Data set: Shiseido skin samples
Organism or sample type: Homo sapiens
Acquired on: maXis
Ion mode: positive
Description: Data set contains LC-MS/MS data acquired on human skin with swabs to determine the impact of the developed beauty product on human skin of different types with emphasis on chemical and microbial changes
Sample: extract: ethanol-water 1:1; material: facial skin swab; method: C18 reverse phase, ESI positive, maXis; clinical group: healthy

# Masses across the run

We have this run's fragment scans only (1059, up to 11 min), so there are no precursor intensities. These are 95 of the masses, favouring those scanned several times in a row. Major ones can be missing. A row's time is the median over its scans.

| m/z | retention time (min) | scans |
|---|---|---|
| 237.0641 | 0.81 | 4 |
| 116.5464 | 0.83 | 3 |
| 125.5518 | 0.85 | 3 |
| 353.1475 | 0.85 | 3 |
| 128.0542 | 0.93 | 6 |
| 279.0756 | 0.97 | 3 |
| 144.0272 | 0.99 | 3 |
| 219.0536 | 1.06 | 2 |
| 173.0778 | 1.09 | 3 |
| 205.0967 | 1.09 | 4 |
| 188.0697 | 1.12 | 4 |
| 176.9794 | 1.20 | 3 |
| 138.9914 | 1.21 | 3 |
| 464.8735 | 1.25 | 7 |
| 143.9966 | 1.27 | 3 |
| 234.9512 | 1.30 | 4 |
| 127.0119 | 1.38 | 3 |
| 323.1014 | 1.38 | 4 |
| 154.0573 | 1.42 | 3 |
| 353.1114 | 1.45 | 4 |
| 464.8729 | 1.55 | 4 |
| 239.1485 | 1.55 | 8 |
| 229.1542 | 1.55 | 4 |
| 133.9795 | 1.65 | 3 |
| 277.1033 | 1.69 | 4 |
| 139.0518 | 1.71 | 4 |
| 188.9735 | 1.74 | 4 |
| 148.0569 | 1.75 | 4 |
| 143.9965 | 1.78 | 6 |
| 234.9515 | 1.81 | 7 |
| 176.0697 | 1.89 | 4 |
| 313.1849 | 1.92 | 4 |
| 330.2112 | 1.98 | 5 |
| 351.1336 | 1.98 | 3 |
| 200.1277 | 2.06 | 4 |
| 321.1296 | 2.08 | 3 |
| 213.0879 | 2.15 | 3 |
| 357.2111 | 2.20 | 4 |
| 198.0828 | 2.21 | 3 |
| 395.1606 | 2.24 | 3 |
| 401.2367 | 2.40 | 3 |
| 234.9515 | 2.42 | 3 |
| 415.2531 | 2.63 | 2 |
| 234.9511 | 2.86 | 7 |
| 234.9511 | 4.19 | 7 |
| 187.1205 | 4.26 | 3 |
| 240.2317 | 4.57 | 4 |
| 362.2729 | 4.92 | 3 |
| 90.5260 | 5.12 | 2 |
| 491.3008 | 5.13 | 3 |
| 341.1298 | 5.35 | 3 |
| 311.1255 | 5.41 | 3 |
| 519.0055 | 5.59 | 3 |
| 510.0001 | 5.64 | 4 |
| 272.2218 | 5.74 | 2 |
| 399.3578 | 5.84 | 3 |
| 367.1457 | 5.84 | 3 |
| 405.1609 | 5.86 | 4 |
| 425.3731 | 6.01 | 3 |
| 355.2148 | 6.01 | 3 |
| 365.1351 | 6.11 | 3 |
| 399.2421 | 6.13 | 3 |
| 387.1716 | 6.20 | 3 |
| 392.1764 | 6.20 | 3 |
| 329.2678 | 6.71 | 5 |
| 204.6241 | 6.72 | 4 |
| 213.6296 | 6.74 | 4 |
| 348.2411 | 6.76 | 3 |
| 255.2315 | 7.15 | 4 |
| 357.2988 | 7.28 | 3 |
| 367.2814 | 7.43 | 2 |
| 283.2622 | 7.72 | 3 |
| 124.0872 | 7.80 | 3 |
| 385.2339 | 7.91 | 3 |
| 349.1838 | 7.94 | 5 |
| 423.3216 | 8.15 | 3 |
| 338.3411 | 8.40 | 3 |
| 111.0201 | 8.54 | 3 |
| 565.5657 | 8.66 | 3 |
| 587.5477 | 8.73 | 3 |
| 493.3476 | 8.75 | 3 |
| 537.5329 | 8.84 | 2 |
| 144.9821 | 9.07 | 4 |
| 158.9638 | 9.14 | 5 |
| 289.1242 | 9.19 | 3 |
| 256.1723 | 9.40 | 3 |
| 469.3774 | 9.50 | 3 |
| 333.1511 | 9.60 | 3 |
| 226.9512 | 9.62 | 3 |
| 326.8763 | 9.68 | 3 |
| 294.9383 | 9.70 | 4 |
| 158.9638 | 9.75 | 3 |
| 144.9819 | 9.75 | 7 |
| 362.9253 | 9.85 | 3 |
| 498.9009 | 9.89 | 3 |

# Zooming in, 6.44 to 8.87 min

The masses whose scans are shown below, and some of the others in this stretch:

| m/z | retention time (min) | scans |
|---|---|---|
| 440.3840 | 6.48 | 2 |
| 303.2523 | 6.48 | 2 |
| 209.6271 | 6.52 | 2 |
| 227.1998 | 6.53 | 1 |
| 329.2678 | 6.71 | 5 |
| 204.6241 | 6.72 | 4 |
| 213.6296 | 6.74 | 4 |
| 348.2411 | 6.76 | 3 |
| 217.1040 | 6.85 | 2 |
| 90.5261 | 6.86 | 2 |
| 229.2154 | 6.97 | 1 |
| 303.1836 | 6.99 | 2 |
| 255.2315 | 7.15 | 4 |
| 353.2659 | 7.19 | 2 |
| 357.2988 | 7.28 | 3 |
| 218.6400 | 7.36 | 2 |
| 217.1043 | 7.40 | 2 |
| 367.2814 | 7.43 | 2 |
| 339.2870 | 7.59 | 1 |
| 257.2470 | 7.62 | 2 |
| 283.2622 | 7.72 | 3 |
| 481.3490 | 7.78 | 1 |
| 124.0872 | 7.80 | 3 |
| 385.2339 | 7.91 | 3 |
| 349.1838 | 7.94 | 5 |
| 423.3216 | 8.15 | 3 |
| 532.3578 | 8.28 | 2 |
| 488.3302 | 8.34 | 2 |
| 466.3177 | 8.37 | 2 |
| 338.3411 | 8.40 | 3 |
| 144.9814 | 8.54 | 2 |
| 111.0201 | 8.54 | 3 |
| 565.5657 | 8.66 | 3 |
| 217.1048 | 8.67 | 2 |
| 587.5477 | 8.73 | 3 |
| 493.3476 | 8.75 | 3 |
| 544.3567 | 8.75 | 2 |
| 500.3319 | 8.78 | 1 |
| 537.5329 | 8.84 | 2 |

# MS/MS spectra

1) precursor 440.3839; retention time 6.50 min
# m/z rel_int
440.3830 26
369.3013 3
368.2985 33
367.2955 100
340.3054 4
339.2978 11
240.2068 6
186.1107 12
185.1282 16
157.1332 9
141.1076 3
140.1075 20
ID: Tentatively CCCCCCCCCCCC(=O)NC(CCC(=O)NCCCC)C(=O)NCCCC or a related isomer (C25H49N3O3, [M+H]+). Class: Carboxylic acids and derivatives.
Peak assignments: m/z 440.3830 C25H50N3O3+ precursor | m/z 367.2955 C21H39N2O3+ (C4H11N lost) | m/z 339.2978 C20H39N2O2+ | m/z 240.2068 C13H26N3O+ | m/z 186.1107 C9H16NO3+ | m/z 185.1282 C9H17N2O2+ | m/z 157.1332 C8H17N2O+ | m/z 140.1075 C8H14NO+

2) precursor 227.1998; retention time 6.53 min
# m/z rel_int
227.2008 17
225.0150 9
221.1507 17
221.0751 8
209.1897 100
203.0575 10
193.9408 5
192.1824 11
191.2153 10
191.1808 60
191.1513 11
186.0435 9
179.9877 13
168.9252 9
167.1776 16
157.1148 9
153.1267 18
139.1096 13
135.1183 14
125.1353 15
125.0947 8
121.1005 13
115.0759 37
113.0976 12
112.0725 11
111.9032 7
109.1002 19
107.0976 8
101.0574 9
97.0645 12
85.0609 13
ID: C14H27O2+; most likely C14H26O2 as [M+H]+. No structure assigned.
Peak assignments: m/z 227.2008 C14H27O2+ precursor | m/z 209.1897 C14H25O+ (H2O lost) | m/z 191.1808 C14H23+ (2 H2O lost) | m/z 153.1267 C10H17O+ (C4H10O lost) | m/z 125.0947 C8H13O+ | m/z 121.1005 C9H13+ | m/z 115.0759 C6H11O2+ | m/z 113.0976 C7H13O+ | m/z 109.1002 C8H13+ | m/z 97.0645 C6H9O+
Candidates for C14H26O2 [M+H]+, with the chance of each: delta-Tetradecalactone, CCCCCCCCCC1CCCC(=O)O1: 25% | gamma-Tetradecalactone, CCCCCCCCCCC1CCC(=O)O1: 17% | 5-(5-methylnonyl)oxolan-2-one, CCCCC(C)CCCCC1CCC(=O)O1: 7% | CCC(C)CCCCCCC1CCC(=O)O1 (in silico): 4% | not listed: 47%

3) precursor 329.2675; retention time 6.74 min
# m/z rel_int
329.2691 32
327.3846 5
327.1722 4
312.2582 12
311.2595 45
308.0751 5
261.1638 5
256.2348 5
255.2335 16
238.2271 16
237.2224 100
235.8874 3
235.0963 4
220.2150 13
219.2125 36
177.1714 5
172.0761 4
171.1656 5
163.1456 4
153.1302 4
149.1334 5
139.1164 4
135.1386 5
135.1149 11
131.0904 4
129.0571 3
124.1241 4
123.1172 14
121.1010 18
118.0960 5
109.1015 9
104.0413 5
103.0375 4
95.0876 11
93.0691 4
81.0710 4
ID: Likely the lipid MG 16:1 (C19H36O4, [M+H]+).
Peak assignments: m/z 329.2691 C19H37O4+ precursor | m/z 311.2595 C19H35O3+ (H2O lost) | m/z 255.2335 C16H31O2+ (C3H6O2 lost) | m/z 237.2224 C16H29O+ (C3H8O3 lost) | m/z 219.2125 C16H27+ | m/z 149.1334 C11H17+ | m/z 123.1172 C9H15+ | m/z 121.1010 C9H13+ | m/z 109.1015 C8H13+ | m/z 93.0691 C7H9+

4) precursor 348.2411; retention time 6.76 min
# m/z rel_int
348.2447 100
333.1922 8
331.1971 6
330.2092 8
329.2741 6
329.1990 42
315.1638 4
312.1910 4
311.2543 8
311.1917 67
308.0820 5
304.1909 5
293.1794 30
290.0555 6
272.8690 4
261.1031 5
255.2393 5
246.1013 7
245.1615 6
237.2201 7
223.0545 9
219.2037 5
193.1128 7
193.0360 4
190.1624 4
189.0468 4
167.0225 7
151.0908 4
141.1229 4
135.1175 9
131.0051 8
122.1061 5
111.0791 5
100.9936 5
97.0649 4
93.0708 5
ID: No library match. No confident formula. By mass alone: 135.1175 C10H15+, 93.0708 C7H9+.

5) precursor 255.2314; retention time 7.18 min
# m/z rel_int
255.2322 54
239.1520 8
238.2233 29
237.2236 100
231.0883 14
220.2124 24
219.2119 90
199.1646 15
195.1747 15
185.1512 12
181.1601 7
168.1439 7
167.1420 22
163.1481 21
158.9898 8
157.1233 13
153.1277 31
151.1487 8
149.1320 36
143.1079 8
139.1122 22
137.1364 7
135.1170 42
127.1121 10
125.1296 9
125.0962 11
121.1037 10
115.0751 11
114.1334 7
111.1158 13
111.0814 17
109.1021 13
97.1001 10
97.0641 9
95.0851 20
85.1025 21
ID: Ion formula C16H31O2+; adduct and structure open.
Peak assignments: m/z 255.2322 C16H31O2+ precursor | m/z 237.2236 C16H29O+ (H2O lost) | m/z 219.2119 C16H27+ (2 H2O lost) | m/z 195.1747 C13H23O+ (C3H8O lost) | m/z 181.1601 C12H21O+ (C4H10O lost) | m/z 167.1420 C11H19O+ (C5H12O lost) | m/z 157.1233 C9H17O2+ (C7H14 lost) | m/z 153.1277 C10H17O+ | m/z 151.1487 C11H19+ | m/z 143.1079 C8H15O2+ | m/z 139.1122 C9H15O+ | m/z 135.1170 C10H15+ | m/z 127.1121 C8H15O+ | m/z 125.0962 C8H13O+ | m/z 115.0751 C6H11O2+ | m/z 111.1158 C8H15+ | m/z 111.0814 C7H11O+ | m/z 109.1021 C8H13+ | m/z 97.1001 C7H13+ | m/z 97.0641 C6H9O+ | m/z 95.0851 C7H11+ | m/z 85.1025 C6H13+

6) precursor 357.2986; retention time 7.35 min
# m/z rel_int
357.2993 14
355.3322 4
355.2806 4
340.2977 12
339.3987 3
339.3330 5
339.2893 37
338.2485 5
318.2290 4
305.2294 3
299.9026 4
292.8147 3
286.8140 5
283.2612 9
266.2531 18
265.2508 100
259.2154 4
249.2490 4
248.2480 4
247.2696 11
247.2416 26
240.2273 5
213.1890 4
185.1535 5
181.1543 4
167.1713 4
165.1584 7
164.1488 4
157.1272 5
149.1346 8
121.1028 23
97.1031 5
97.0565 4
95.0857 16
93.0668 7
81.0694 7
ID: C21H41O4+; most likely C21H40O4 as [M+H]+. No structure assigned. Class: Glycerolipids.
Peak assignments: m/z 357.2993 C21H41O4+ precursor | m/z 339.2893 C21H39O3+ (H2O lost) | m/z 283.2612 C18H35O2+ (C3H6O2 lost) | m/z 265.2508 C18H33O+ (C3H8O3 lost) | m/z 247.2416 C18H31+ | m/z 185.1535 C11H21O2+ | m/z 121.1028 C9H13+ | m/z 97.1031 C7H13+ | m/z 95.0857 C7H11+ | m/z 81.0694 C6H9+

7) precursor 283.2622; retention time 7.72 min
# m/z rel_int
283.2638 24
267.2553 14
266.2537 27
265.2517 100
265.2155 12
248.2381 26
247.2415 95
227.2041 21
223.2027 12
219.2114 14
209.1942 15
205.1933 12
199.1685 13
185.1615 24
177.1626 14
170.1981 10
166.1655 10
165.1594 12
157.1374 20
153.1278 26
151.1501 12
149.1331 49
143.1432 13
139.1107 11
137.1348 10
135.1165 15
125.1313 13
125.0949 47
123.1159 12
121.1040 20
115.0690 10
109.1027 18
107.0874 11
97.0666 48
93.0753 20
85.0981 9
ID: Ion formula C18H35O2+; adduct and structure open.
Peak assignments: m/z 283.2638 C18H35O2+ precursor | m/z 265.2517 C18H33O+ (H2O lost) | m/z 247.2415 C18H31+ (2 H2O lost) | m/z 219.2114 C16H27+ | m/z 205.1933 C15H25+ | m/z 199.1685 C12H23O2+ (C6H12 lost) | m/z 153.1278 C10H17O+ | m/z 151.1501 C11H19+ | m/z 149.1331 C11H17+ | m/z 143.1432 C9H19O+ | m/z 139.1107 C9H15O+ | m/z 135.1165 C10H15+ | m/z 125.1313 C9H17+ | m/z 125.0949 C8H13O+ | m/z 123.1159 C9H15+ | m/z 109.1027 C8H13+ | m/z 107.0874 C8H11+ | m/z 97.0666 C6H9O+

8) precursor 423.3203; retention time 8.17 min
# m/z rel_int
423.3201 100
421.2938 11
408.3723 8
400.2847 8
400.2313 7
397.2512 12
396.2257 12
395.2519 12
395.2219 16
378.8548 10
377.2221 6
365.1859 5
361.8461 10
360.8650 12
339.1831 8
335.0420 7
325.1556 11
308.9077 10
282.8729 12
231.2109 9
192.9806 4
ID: Ion formula probably C27H44NaO2+. Another ion of the same compound would help confirm this.

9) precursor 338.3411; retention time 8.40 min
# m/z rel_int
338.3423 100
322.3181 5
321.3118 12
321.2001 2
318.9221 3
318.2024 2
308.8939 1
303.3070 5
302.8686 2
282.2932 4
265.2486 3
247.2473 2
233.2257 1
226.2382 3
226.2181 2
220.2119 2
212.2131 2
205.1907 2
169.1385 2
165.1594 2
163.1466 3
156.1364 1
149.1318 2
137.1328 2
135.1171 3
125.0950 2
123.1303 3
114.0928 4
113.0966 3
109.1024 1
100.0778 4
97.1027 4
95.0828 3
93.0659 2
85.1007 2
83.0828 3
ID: Likely the lipid FA 22:1 amide (C22H43NO, [M+H]+).
Peak assignments: m/z 338.3423 C22H44NO+ precursor | m/z 321.3118 C22H41O+ (NH3 lost) | m/z 303.3070 C22H39+ (H2O + NH3 lost) | m/z 226.2181 C14H28NO+ | m/z 163.1466 C12H19+ | m/z 149.1318 C11H17+ | m/z 137.1328 C10H17+ | m/z 135.1171 C10H15+ | m/z 125.0950 C8H13O+ | m/z 114.0928 C6H12NO+ | m/z 113.0966 C7H13O+ | m/z 109.1024 C8H13+ | m/z 97.1027 C7H13+ | m/z 85.1007 C6H13+

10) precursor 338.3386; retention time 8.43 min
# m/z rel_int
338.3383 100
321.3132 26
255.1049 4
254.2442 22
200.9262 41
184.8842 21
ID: Ion formula probably C22H44NO+. This scan alone may not settle the call.

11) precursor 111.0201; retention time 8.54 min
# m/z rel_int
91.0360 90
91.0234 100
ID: Ion formula probably C2H8O3P+. This scan alone may not settle the call.

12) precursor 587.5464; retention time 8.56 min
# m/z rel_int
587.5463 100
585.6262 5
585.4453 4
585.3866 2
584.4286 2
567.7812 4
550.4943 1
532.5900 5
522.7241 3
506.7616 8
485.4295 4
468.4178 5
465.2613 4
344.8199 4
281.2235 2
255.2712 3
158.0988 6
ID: Ion formula C36H72N2NaO2+; adduct and structure open. Another ion of the same compound would help confirm this.

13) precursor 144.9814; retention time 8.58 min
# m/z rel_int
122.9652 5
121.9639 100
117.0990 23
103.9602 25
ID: Ion formula probably C5H2N2NaS+. This scan alone may not settle the call. Some main peaks are unassigned, so the spectrum may be mixed.

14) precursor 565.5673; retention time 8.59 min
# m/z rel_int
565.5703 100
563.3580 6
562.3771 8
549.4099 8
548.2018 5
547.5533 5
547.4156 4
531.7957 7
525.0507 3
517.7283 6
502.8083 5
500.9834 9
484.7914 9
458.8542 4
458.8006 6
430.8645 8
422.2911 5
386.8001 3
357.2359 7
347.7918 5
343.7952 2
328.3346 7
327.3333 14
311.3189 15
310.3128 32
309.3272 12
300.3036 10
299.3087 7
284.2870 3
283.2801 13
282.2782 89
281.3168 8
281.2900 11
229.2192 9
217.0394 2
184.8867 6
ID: Ion formula probably C36H73N2O2+.
Peak assignments: m/z 565.5703 C36H73N2O2+ precursor | m/z 547.5533 C36H71N2O+ (H2O lost) | m/z 310.3128 C20H40NO+ | m/z 309.3272 C20H41N2+ | m/z 299.3087 C18H39N2O+ | m/z 282.2782 C18H36NO+ | m/z 229.2192 C14H29O2+
Candidates for C36H72N2O2 [M+H]+, with the chance of each: N-[2-(hexadecanoylamino)ethyl]octadecanamide, CCCCCCCCCCCCCCCCCC(=O)NCCNC(=O)CCCCCCCCCCCCCCC: 21% | N-[4-(hexadecanoylamino)butyl]hexadecanamide, CCCCCCCCCCCCCCCC(=O)NCCCCNC(=O)CCCCCCCCCCCCCCC: 6% | not listed: 73%

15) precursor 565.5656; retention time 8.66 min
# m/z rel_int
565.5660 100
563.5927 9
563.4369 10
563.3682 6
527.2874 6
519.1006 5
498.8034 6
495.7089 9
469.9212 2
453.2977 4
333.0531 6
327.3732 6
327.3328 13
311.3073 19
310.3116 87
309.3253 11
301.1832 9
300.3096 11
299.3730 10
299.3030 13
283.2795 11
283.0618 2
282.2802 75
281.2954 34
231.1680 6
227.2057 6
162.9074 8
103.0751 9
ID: Likely N-[2-(hexadecanoylamino)ethyl]octadecanamide, CCCCCCCCCCCCCCCCCC(=O)NCCNC(=O)CCCCCCCCCCCCCCC or a close isomer (C36H72N2O2, [M+H]+).
Peak assignments: m/z 565.5660 C36H73N2O2+ precursor | m/z 327.3732 C21H47N2+ | m/z 311.3073 C19H39N2O+ | m/z 310.3116 C20H40NO+ | m/z 309.3253 C20H41N2+ | m/z 299.3030 C18H39N2O+ | m/z 282.2802 C18H36NO+ | m/z 281.2954 C18H37N2+ | m/z 103.0751 C5H11O2+

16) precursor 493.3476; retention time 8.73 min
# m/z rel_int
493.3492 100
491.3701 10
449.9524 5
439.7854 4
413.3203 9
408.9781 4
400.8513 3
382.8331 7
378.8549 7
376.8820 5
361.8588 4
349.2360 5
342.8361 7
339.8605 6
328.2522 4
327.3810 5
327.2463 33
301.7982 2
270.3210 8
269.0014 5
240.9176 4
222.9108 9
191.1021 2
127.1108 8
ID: Ion formula probably C27H50NaO6+. This scan alone may not settle the call.

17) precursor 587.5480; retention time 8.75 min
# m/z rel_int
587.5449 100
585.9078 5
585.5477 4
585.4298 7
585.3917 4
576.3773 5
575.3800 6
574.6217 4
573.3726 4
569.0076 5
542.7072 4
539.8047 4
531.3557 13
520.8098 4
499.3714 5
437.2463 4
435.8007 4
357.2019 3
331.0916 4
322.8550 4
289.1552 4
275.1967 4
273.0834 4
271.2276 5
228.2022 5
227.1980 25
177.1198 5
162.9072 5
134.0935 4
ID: Elutes with scan 15, and together they fit one molecule, C36H72N2O2, as [M+H]+ there and [M+Na]+ here. So this ion is probably C36H72N2NaO2+.

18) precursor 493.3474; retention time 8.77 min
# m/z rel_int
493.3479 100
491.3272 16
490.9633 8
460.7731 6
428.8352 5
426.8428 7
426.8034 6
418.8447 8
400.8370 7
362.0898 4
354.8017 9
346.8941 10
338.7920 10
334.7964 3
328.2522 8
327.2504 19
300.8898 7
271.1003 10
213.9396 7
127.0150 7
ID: Ion formula probably C27H50NaO6+. This scan alone may not settle the call.

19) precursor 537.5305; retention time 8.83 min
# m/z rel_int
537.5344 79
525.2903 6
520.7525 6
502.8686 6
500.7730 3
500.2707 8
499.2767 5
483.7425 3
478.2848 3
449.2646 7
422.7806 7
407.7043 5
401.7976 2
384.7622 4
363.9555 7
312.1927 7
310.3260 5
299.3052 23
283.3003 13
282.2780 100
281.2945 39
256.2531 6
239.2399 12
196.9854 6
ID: Tentatively N-[2-(hexadecanoylamino)ethyl]hexadecanamide, CCCCCCCCCCCCCCCC(=O)NCCNC(=O)CCCCCCCCCCCCCCC or a related isomer (C34H68N2O2, [M+H]+). Class: Fatty Acyls.
Peak assignments: m/z 537.5344 C34H69N2O2+ precursor | m/z 299.3052 C18H39N2O+ | m/z 283.3003 C19H39O+ | m/z 282.2780 C18H36NO+ | m/z 281.2945 C18H37N2+ | m/z 239.2399 C16H31O+

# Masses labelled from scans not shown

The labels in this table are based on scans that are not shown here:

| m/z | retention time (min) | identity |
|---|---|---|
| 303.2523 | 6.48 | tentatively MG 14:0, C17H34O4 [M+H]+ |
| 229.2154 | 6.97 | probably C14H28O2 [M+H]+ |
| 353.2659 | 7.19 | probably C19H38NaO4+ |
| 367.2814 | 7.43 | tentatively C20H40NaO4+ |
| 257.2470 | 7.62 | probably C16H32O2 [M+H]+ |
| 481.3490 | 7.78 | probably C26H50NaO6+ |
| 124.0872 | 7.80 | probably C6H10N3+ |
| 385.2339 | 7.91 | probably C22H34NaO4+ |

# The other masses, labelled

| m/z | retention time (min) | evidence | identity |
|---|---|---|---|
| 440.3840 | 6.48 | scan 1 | tentatively CCCCCCCCCCCC(=O)NC(CCC(=O)NCCCC)C(=O)NCCCC or an isomer, C25H49N3O3 [M+H]+, usually a lab contaminant |
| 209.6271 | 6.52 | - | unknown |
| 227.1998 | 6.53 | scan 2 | probably C14H26O2 [M+H]+ |
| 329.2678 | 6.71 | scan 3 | likely MG 16:1, C19H36O4 [M+H]+ |
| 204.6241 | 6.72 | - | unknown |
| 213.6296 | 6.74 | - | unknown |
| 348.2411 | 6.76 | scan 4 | unknown |
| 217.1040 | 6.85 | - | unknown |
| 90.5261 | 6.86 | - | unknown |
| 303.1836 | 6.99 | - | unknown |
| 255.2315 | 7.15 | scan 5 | C16H31O2+ |
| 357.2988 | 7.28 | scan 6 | probably C21H40O4 [M+H]+ |
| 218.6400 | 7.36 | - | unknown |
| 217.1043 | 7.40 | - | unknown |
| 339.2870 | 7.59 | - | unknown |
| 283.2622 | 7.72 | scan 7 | C18H35O2+ |
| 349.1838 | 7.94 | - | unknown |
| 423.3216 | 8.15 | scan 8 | tentatively C27H44NaO2+ |
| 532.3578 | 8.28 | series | likely a PEG-type polymer or detergent, in a series with steps of C2H4O |
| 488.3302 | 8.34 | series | likely a PEG-type polymer or detergent, in a series with steps of C2H4O |
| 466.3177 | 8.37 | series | likely a PEG-type polymer or detergent, in a series with steps of C2H4O |
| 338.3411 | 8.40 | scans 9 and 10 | likely FA 22:1 amide, C22H43NO [M+H]+, usually a lab contaminant |
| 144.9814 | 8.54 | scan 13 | tentatively C5H2N2NaS+ (the spectrum may be mixed) |
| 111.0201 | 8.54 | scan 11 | tentatively C2H8O3P+ |
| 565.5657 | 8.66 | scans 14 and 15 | likely N-[2-(hexadecanoylamino)ethyl]octadecanamide or an isomer, C36H72N2O2 [M+H]+, usually a lab contaminant |
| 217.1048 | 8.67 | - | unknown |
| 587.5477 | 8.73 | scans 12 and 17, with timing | probably [M+Na]+ of the molecule that gives 565.5657 (likely N-[2-(hexadecanoylamino)ethyl]octadecanamide or an isomer), usually a lab contaminant |
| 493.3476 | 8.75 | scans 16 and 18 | tentatively C27H50NaO6+ |
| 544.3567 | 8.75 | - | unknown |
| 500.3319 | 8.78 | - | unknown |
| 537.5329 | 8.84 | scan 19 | tentatively N-[2-(hexadecanoylamino)ethyl]hexadecanamide or an isomer, C34H68N2O2 [M+H]+, usually a lab contaminant |

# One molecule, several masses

- At 8.66 min, 2 masses probably come from one molecule, likely N-[2-(hexadecanoylamino)ethyl]octadecanamide or an isomer (C36H72N2O2), usually a lab contaminant: 565.5657 [M+H]+ and 587.5477 [M+Na]+.